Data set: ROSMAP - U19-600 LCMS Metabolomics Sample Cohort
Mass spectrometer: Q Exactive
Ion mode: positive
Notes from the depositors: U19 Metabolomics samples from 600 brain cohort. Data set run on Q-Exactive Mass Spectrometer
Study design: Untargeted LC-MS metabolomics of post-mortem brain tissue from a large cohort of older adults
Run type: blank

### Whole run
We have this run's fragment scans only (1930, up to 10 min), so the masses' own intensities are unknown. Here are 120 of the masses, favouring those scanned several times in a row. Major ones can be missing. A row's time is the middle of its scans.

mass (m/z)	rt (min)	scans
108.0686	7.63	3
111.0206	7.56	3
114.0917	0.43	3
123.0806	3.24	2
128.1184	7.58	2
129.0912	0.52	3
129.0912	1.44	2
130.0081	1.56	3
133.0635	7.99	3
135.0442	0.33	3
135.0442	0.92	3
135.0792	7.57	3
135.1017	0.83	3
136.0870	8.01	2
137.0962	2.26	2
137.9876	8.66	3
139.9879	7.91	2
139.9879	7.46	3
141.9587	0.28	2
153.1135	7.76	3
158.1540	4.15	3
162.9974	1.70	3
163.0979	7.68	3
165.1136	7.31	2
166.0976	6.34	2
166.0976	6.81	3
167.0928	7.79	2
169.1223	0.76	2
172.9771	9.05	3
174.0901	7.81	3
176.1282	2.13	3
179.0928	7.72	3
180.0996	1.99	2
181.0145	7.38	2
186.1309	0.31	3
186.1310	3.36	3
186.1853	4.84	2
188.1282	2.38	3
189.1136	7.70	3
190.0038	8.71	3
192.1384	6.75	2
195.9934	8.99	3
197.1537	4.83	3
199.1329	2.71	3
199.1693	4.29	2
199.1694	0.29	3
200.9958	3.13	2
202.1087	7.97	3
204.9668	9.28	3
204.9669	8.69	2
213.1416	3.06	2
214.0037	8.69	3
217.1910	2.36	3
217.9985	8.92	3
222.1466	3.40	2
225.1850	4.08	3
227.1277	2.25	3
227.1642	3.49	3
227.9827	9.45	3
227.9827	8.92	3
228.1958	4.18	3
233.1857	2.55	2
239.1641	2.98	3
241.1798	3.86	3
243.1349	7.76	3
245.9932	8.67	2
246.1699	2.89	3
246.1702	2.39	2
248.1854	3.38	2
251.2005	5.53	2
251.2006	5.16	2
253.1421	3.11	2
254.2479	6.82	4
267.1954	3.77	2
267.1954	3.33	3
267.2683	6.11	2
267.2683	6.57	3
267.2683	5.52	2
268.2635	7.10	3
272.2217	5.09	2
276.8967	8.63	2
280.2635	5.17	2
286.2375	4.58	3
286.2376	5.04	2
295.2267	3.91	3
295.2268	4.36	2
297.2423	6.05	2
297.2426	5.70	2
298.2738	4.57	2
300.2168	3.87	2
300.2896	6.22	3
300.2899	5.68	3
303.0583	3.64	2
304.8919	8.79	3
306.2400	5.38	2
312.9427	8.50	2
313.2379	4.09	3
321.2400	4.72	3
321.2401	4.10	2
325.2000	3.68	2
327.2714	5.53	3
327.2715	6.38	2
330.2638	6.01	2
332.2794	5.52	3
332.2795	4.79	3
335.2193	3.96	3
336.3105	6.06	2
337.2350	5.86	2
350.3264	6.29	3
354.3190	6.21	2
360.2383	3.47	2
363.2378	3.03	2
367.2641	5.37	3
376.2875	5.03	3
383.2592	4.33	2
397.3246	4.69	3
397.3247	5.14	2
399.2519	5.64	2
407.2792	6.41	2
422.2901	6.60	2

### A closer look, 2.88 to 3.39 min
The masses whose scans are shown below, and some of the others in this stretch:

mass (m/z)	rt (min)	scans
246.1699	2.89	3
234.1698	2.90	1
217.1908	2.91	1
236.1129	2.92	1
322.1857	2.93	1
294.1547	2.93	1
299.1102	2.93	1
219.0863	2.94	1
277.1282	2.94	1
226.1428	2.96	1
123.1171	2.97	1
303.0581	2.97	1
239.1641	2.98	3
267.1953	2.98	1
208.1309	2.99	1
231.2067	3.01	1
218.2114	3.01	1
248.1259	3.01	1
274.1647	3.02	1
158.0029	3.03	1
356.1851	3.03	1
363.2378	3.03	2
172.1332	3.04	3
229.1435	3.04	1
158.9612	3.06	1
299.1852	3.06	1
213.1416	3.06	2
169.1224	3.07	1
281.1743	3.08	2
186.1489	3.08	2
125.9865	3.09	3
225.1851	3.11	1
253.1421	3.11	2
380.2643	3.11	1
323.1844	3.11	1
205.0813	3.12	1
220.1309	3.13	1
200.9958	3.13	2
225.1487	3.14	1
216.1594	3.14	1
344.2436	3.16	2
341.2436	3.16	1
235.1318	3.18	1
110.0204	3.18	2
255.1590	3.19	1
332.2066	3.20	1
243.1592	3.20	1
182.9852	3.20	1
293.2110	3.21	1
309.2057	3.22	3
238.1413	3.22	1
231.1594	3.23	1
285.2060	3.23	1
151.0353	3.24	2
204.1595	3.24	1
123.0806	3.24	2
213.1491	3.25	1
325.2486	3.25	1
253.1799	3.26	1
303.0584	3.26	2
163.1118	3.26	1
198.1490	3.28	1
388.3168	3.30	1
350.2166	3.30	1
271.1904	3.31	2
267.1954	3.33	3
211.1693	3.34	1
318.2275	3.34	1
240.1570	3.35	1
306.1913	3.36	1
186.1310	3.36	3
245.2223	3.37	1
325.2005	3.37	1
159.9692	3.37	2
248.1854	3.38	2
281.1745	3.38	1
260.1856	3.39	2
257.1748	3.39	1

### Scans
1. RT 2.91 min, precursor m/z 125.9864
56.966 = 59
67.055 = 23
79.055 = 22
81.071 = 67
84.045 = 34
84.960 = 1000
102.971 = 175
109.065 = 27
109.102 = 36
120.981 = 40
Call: Probably not a sample metabolite as such: calcium adduct ion, CaC3H4NO2+. (p = 0.65)

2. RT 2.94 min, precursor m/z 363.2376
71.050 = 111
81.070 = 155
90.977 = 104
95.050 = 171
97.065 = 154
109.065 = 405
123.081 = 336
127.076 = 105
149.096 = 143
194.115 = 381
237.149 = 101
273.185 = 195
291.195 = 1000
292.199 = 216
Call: C18H35O7+; most likely C18H34O7 as [M+H]+. No structure assigned. (p = 0.92)

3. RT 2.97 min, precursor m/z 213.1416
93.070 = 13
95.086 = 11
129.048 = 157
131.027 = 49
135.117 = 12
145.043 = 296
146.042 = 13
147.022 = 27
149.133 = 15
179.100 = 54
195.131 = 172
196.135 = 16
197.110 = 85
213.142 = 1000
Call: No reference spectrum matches. Formula: undetermined. Precursor loses H2O to 195.131. Fragments with one fitting formula: 149.133 C11H17+.

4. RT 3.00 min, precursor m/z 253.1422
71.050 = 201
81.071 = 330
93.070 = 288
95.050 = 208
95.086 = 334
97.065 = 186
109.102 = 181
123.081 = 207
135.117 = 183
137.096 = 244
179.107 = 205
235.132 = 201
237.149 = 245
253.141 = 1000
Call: Fragments: 95.086 C7H11+, 93.070 C7H9+, 81.071 C6H9+. Tentative composition C12H22NaO4+. (p = 0.87).
Chance of each structure for C12H22O4 [M+Na]+: Dodecanedioic acid, O=C(O)CCCCCCCCCCC(=O)O: 0.21 | other: 0.79

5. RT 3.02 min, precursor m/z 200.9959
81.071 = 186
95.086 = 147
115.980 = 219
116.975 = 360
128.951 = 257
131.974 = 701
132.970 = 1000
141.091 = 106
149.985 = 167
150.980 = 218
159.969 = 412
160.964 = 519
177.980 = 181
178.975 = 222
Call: Reads as inorganic or metal-containing ion. (p = 0.80)

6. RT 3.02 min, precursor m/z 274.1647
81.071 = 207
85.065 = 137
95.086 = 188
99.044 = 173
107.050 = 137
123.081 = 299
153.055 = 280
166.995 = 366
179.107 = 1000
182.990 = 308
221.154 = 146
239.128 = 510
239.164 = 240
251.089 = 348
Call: Tentative composition C13H24NO5+. (p = 0.58)

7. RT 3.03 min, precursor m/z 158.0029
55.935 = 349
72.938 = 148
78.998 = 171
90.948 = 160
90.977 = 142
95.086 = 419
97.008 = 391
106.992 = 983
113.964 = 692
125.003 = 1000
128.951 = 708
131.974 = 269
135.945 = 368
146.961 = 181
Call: Probably not a sample metabolite as such: iron adduct ion, FeC5H10O2+. (p = 0.97)

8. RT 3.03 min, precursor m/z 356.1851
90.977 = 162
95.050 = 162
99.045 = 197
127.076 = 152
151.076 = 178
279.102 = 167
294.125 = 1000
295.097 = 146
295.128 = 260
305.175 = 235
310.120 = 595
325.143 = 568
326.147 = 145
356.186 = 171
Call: Fragment formulas: 279.102 C18H15O3+, 151.076 C9H11O2+, 99.045 C5H7O2+. The ion is C21H26NO4+. (p = 1.00)

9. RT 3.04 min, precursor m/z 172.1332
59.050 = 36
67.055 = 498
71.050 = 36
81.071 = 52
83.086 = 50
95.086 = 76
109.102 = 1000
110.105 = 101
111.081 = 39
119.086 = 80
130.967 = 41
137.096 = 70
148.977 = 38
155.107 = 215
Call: Peaks explained: 155.107 C9H15O2+, 137.096 C9H13O+, 119.086 C9H11+, 109.102 C8H13+, 95.086 C7H11+, 67.055 C5H7+. C9H18NO2+; most likely C9H14O2 as [M+NH4]+. No structure assigned. (p = 0.95)

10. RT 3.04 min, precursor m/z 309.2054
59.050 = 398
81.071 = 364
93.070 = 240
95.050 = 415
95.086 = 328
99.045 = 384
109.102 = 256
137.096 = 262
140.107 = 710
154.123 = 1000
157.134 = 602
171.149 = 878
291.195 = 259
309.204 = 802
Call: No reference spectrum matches. Formula: undetermined. Precursor loses H2O to 291.195. Fragments with one fitting formula: 171.149 C9H19N2O+, 157.134 C8H17N2O+, 99.045 C5H7O2+, 95.050 C6H7O+, 81.071 C6H9+.

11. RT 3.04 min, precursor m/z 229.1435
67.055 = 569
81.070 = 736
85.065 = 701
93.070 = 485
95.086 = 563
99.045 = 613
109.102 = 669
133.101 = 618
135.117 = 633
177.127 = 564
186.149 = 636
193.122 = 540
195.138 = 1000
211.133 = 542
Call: Fragments: 109.102 C8H13+, 85.065 C5H9O+, 81.070 C6H9+. The ion is C12H21O4+. (p = 0.99)

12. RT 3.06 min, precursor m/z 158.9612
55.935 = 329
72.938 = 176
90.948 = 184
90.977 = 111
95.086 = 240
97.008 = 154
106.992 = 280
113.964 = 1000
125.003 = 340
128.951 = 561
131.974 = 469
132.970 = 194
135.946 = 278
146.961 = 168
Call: Reads as inorganic or metal-containing ion. (p = 0.80)

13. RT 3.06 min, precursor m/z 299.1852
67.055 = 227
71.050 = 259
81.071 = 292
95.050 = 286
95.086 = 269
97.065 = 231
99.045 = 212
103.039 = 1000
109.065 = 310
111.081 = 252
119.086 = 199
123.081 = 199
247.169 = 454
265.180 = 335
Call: Fragment formulas: 109.065 C7H9O+, 103.039 C4H7O3+. Tentative composition C16H27O5+. (p = 0.78)

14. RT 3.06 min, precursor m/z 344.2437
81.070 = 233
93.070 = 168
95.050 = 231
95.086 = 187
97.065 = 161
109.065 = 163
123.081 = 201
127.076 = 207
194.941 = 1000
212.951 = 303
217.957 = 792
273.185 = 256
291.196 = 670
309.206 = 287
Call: Assigned product ions: 291.196 C18H27O3+, 273.185 C18H25O2+. C18H34NO5+; most likely C18H30O5 as [M+NH4]+. No structure assigned. (p = 0.95)

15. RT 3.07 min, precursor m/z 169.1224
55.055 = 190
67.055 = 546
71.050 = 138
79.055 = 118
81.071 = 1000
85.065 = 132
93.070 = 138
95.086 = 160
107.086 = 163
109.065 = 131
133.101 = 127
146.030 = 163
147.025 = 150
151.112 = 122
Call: Assigned product ions: 81.071 C6H9+, 67.055 C5H7+. The ion is C10H17O2+. (p = 1.00)

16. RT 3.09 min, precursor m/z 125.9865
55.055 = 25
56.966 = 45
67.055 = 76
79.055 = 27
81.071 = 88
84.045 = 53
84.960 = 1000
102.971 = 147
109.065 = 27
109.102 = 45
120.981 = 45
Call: Probably not a sample metabolite as such: calcium adduct ion, CaC3H4NO2+. (p = 0.79)

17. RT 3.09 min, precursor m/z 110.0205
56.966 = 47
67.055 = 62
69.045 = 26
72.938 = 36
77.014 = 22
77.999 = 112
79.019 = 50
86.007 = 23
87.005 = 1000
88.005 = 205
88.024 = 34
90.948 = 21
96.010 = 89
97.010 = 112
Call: Reads as inorganic or metal-containing ion. (p = 0.91)

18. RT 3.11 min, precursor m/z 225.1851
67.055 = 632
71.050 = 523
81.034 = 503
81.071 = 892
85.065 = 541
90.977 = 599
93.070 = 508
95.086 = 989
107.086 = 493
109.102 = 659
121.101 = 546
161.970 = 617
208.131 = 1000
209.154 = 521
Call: Peaks explained: 95.086 C7H11+, 81.071 C6H9+. The ion is C14H25O2+. (p = 0.96)

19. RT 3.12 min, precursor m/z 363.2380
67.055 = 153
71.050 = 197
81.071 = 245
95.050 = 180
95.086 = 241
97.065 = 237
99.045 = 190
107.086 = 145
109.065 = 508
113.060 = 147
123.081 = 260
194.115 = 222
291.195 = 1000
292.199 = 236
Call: Fragment formulas: 123.081 C8H11O+, 109.065 C7H9O+, 95.086 C7H11+, 81.071 C6H9+. C18H35O7+; most likely C18H34O7 as [M+H]+. No structure assigned. (p = 0.91)

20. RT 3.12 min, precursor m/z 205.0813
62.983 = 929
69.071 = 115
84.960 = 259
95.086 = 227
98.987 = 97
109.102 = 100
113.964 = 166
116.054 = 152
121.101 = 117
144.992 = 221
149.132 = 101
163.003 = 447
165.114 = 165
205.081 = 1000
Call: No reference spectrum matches. Formula: undetermined.

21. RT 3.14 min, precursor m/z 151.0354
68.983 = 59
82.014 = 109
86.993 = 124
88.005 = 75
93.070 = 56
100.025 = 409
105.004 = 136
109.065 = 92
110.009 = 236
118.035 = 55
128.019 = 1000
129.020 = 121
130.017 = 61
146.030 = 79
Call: Probably not a sample metabolite as such: magnesium adduct ion, MgC5H7N2O2+. (p = 0.79)

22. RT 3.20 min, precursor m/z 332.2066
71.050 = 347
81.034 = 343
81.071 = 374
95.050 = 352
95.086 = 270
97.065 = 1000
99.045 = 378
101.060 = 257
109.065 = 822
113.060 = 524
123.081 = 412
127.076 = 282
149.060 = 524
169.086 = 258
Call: Peaks explained: 149.060 C9H9O2+, 113.060 C6H9O2+, 109.065 C7H9O+, 97.065 C6H9O+. C16H30NO6+; most likely C16H26O6 as [M+NH4]+. No structure assigned. (p = 0.83)

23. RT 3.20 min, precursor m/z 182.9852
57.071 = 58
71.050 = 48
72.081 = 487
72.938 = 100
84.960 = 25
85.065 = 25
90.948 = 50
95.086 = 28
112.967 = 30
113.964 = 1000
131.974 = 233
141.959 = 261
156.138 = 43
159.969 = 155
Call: Probably not a sample metabolite as such: iron adduct ion, FeC5H7N2O2+. (p = 0.82)

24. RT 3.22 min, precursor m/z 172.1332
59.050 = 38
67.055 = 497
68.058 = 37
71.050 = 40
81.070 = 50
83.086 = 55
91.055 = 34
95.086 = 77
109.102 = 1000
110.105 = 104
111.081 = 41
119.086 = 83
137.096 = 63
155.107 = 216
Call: Peaks explained: 155.107 C9H15O2+, 109.102 C8H13+, 67.055 C5H7+. The ion is C9H18NO2+. (p = 1.00)

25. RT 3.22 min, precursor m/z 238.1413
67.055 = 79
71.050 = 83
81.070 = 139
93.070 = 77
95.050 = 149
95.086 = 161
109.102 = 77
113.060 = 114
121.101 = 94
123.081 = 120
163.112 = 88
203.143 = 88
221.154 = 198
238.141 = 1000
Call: C11H21NNaO3+; most likely C11H21NO3 as [M+Na]+. No structure assigned. This ion alone may not settle the call. (p = 0.79)

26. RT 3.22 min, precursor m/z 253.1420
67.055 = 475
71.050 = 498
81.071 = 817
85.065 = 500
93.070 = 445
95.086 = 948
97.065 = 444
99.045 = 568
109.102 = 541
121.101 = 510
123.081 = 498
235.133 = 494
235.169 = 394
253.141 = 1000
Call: Assigned product ions: 109.102 C8H13+, 99.045 C5H7O2+, 95.086 C7H11+, 81.071 C6H9+. Tentative composition C12H22NaO4+. (p = 0.78)

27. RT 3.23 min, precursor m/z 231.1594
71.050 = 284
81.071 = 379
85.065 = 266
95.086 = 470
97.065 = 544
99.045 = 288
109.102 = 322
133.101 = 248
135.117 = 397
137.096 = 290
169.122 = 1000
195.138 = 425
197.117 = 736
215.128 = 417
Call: Assigned ions: 197.117 C11H17O3+, 169.122 C10H17O2+, 97.065 C6H9O+, 95.086 C7H11+. C12H23O4+; most likely C12H22O4 as [M+H]+. No structure assigned. (p = 0.96).
Chance of each structure for C12H22O4 [M+H]+: Dodecanedioic acid, O=C(O)CCCCCCCCCCC(=O)O: 0.13 | other: 0.87

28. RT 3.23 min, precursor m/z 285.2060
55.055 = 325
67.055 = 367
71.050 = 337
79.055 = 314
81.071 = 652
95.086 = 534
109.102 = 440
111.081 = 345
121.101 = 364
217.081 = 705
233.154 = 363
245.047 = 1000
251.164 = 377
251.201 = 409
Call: Assigned ions: 109.102 C8H13+, 95.086 C7H11+, 81.071 C6H9+. C16H29O4+; most likely C16H28O4 as [M+H]+. No structure assigned. (p = 0.72)

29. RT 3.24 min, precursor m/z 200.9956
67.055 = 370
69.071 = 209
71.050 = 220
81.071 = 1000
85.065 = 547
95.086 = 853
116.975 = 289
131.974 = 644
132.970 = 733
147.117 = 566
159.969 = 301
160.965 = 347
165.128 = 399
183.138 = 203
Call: Reads as inorganic or metal-containing ion. This scan alone may not settle the call. (p = 0.78)

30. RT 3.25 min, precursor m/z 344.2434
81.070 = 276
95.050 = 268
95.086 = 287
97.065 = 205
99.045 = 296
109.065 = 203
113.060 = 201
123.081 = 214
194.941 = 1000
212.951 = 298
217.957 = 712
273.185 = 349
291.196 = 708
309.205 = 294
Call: Assigned ions: 291.196 C18H27O3+, 99.045 C5H7O2+, 95.086 C7H11+. C18H34NO5+; most likely C18H30O5 as [M+NH4]+. No structure assigned. (p = 0.95)

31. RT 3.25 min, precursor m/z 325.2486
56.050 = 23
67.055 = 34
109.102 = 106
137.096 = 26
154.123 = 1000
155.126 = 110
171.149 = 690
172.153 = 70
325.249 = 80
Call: Fragment formulas: 171.149 C9H19N2O+, 154.123 C9H16NO+, 109.102 C8H13+. C18H33N2O3+; most likely C18H32N2O3 as [M+H]+. No structure assigned. (p = 0.84)

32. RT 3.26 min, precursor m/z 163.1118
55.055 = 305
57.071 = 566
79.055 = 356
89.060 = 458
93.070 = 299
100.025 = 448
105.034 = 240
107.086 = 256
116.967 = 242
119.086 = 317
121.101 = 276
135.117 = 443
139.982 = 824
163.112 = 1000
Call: Peaks explained: 135.117 C10H15+, 79.055 C6H7+, 57.071 C4H9+. Tentative composition C11H15O+. (p = 0.78)

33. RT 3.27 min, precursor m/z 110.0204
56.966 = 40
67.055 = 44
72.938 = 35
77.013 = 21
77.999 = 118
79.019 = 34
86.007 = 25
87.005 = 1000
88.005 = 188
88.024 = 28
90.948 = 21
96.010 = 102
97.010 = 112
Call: Reads as inorganic or metal-containing ion. (p = 0.91)

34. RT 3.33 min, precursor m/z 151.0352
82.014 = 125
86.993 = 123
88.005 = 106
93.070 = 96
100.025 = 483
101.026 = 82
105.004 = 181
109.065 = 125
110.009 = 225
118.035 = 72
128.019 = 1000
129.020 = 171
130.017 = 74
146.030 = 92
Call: Probably not a sample metabolite as such: magnesium adduct ion, MgC5H7N2O2+. (p = 0.79)

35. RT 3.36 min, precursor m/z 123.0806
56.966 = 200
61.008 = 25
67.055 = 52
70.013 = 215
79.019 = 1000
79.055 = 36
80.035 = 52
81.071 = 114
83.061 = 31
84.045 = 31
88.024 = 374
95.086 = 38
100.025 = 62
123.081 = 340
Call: Fragment formulas: 81.071 C6H9+, 79.019 C5H3O+, 67.055 C5H7+. C8H11O+; most likely C8H10O as [M+H]+. No structure assigned. (p = 0.99)

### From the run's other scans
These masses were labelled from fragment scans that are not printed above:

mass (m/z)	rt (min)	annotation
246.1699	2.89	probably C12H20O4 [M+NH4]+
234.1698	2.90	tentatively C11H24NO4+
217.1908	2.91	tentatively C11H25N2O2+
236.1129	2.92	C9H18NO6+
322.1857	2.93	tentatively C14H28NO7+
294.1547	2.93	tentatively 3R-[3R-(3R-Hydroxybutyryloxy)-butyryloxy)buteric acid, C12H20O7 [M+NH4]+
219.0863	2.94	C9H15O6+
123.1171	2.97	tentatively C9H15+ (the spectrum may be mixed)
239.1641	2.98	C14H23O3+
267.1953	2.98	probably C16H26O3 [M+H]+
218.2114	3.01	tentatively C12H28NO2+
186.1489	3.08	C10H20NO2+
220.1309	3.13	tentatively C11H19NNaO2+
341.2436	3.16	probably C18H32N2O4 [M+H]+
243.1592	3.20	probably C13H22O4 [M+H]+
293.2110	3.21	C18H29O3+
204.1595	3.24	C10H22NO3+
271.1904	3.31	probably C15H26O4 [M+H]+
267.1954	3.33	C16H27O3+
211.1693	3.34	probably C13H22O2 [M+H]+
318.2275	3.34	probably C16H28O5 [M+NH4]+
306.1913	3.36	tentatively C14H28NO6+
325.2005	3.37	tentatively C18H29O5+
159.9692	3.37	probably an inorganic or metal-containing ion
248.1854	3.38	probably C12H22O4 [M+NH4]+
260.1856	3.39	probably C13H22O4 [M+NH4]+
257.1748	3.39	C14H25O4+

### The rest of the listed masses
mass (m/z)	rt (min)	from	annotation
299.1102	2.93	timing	probably [M+Na]+ of the molecule that gives 294.1547 (C12H20O7)
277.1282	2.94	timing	probably [M+H]+ of the molecule that gives 294.1547 (C12H20O7)
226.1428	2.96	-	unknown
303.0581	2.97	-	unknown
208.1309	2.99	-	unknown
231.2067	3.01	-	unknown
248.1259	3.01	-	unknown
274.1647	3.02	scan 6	tentatively C13H24NO5+
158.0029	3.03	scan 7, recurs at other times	probably an iron adduct ion (perhaps background, or a peak's tail)
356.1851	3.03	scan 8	C21H26NO4+
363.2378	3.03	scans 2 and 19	probably C18H34O7 [M+H]+
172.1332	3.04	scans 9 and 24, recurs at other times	probably C9H14O2 [M+NH4]+ (perhaps background, or a peak's tail)
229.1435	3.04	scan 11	C12H21O4+
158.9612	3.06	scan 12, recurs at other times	probably an inorganic or metal-containing ion (perhaps background, or a peak's tail)
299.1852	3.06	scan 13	tentatively C16H27O5+
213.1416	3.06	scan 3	unknown
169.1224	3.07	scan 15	C10H17O2+
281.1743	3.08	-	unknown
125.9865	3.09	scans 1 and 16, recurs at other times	probably a calcium adduct ion (perhaps background, or a peak's tail)
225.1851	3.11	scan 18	C14H25O2+
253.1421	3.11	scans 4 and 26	tentatively C12H22NaO4+
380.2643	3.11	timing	probably [M+NH4]+ of the molecule that gives 363.2378 (C18H34O7)
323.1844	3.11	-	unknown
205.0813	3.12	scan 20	unknown
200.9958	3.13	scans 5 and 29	probably an inorganic or metal-containing ion
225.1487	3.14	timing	probably [M+H-H2O]+ of the molecule that gives 243.1592 (C13H22O4)
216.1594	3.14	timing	probably [M+H]+ of the molecule that gives 238.1413 (C11H21NO3)
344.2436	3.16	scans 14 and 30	probably C18H30O5 [M+NH4]+
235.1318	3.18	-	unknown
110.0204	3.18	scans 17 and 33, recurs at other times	probably an inorganic or metal-containing ion (perhaps background, or a peak's tail)
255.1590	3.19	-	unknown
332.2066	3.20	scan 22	probably C16H26O6 [M+NH4]+
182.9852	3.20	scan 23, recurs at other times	probably an iron adduct ion (perhaps background, or a peak's tail)
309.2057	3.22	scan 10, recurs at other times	unknown (perhaps background, or a peak's tail)
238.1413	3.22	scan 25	probably C11H21NO3 [M+Na]+
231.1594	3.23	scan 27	probably C12H22O4 [M+H]+
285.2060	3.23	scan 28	probably C16H28O4 [M+H]+
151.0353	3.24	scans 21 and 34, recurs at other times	probably a magnesium adduct ion (perhaps background, or a peak's tail)
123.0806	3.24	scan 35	probably C8H10O [M+H]+
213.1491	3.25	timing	probably [M+H-H2O]+ of the molecule that gives 231.1594 (C12H22O4)
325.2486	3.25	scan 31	probably C18H32N2O3 [M+H]+
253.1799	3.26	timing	probably [M+H-H2O]+ of the molecule that gives 271.1904 (C15H26O4)
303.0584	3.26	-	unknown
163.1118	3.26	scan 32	tentatively C11H15O+
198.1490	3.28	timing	probably [M+H-H2O]+ of the molecule that gives 238.1413 (C11H21NO3)
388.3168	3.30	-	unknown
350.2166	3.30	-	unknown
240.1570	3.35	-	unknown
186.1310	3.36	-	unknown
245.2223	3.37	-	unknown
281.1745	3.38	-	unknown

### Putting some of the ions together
- At 2.93 min, 3 masses probably come from one molecule, tentatively 3R-[3R-(3R-Hydroxybutyryloxy)-butyryloxy)buteric acid (C12H20O7): 294.1547 [M+NH4]+, 277.1282 [M+H]+ and 299.1102 [M+Na]+.
- At 3.03 min, 2 masses probably come from one molecule, C18H34O7: 363.2378 [M+H]+ and 380.2643 [M+NH4]+.
- At 3.20 min, 2 masses probably come from one molecule, C13H22O4: 243.1592 [M+H]+ and 225.1487 [M+H-H2O]+.
- At 3.22 min, 3 masses probably come from one molecule, C11H21NO3: 238.1413 [M+Na]+, 216.1594 [M+H]+ and 198.1490 [M+H-H2O]+.
- At 3.23 min, 2 masses probably come from one molecule, C12H22O4: 231.1594 [M+H]+ and 213.1491 [M+H-H2O]+.
- At 3.31 min, 2 masses probably come from one molecule, C15H26O4: 271.1904 [M+H]+ and 253.1799 [M+H-H2O]+.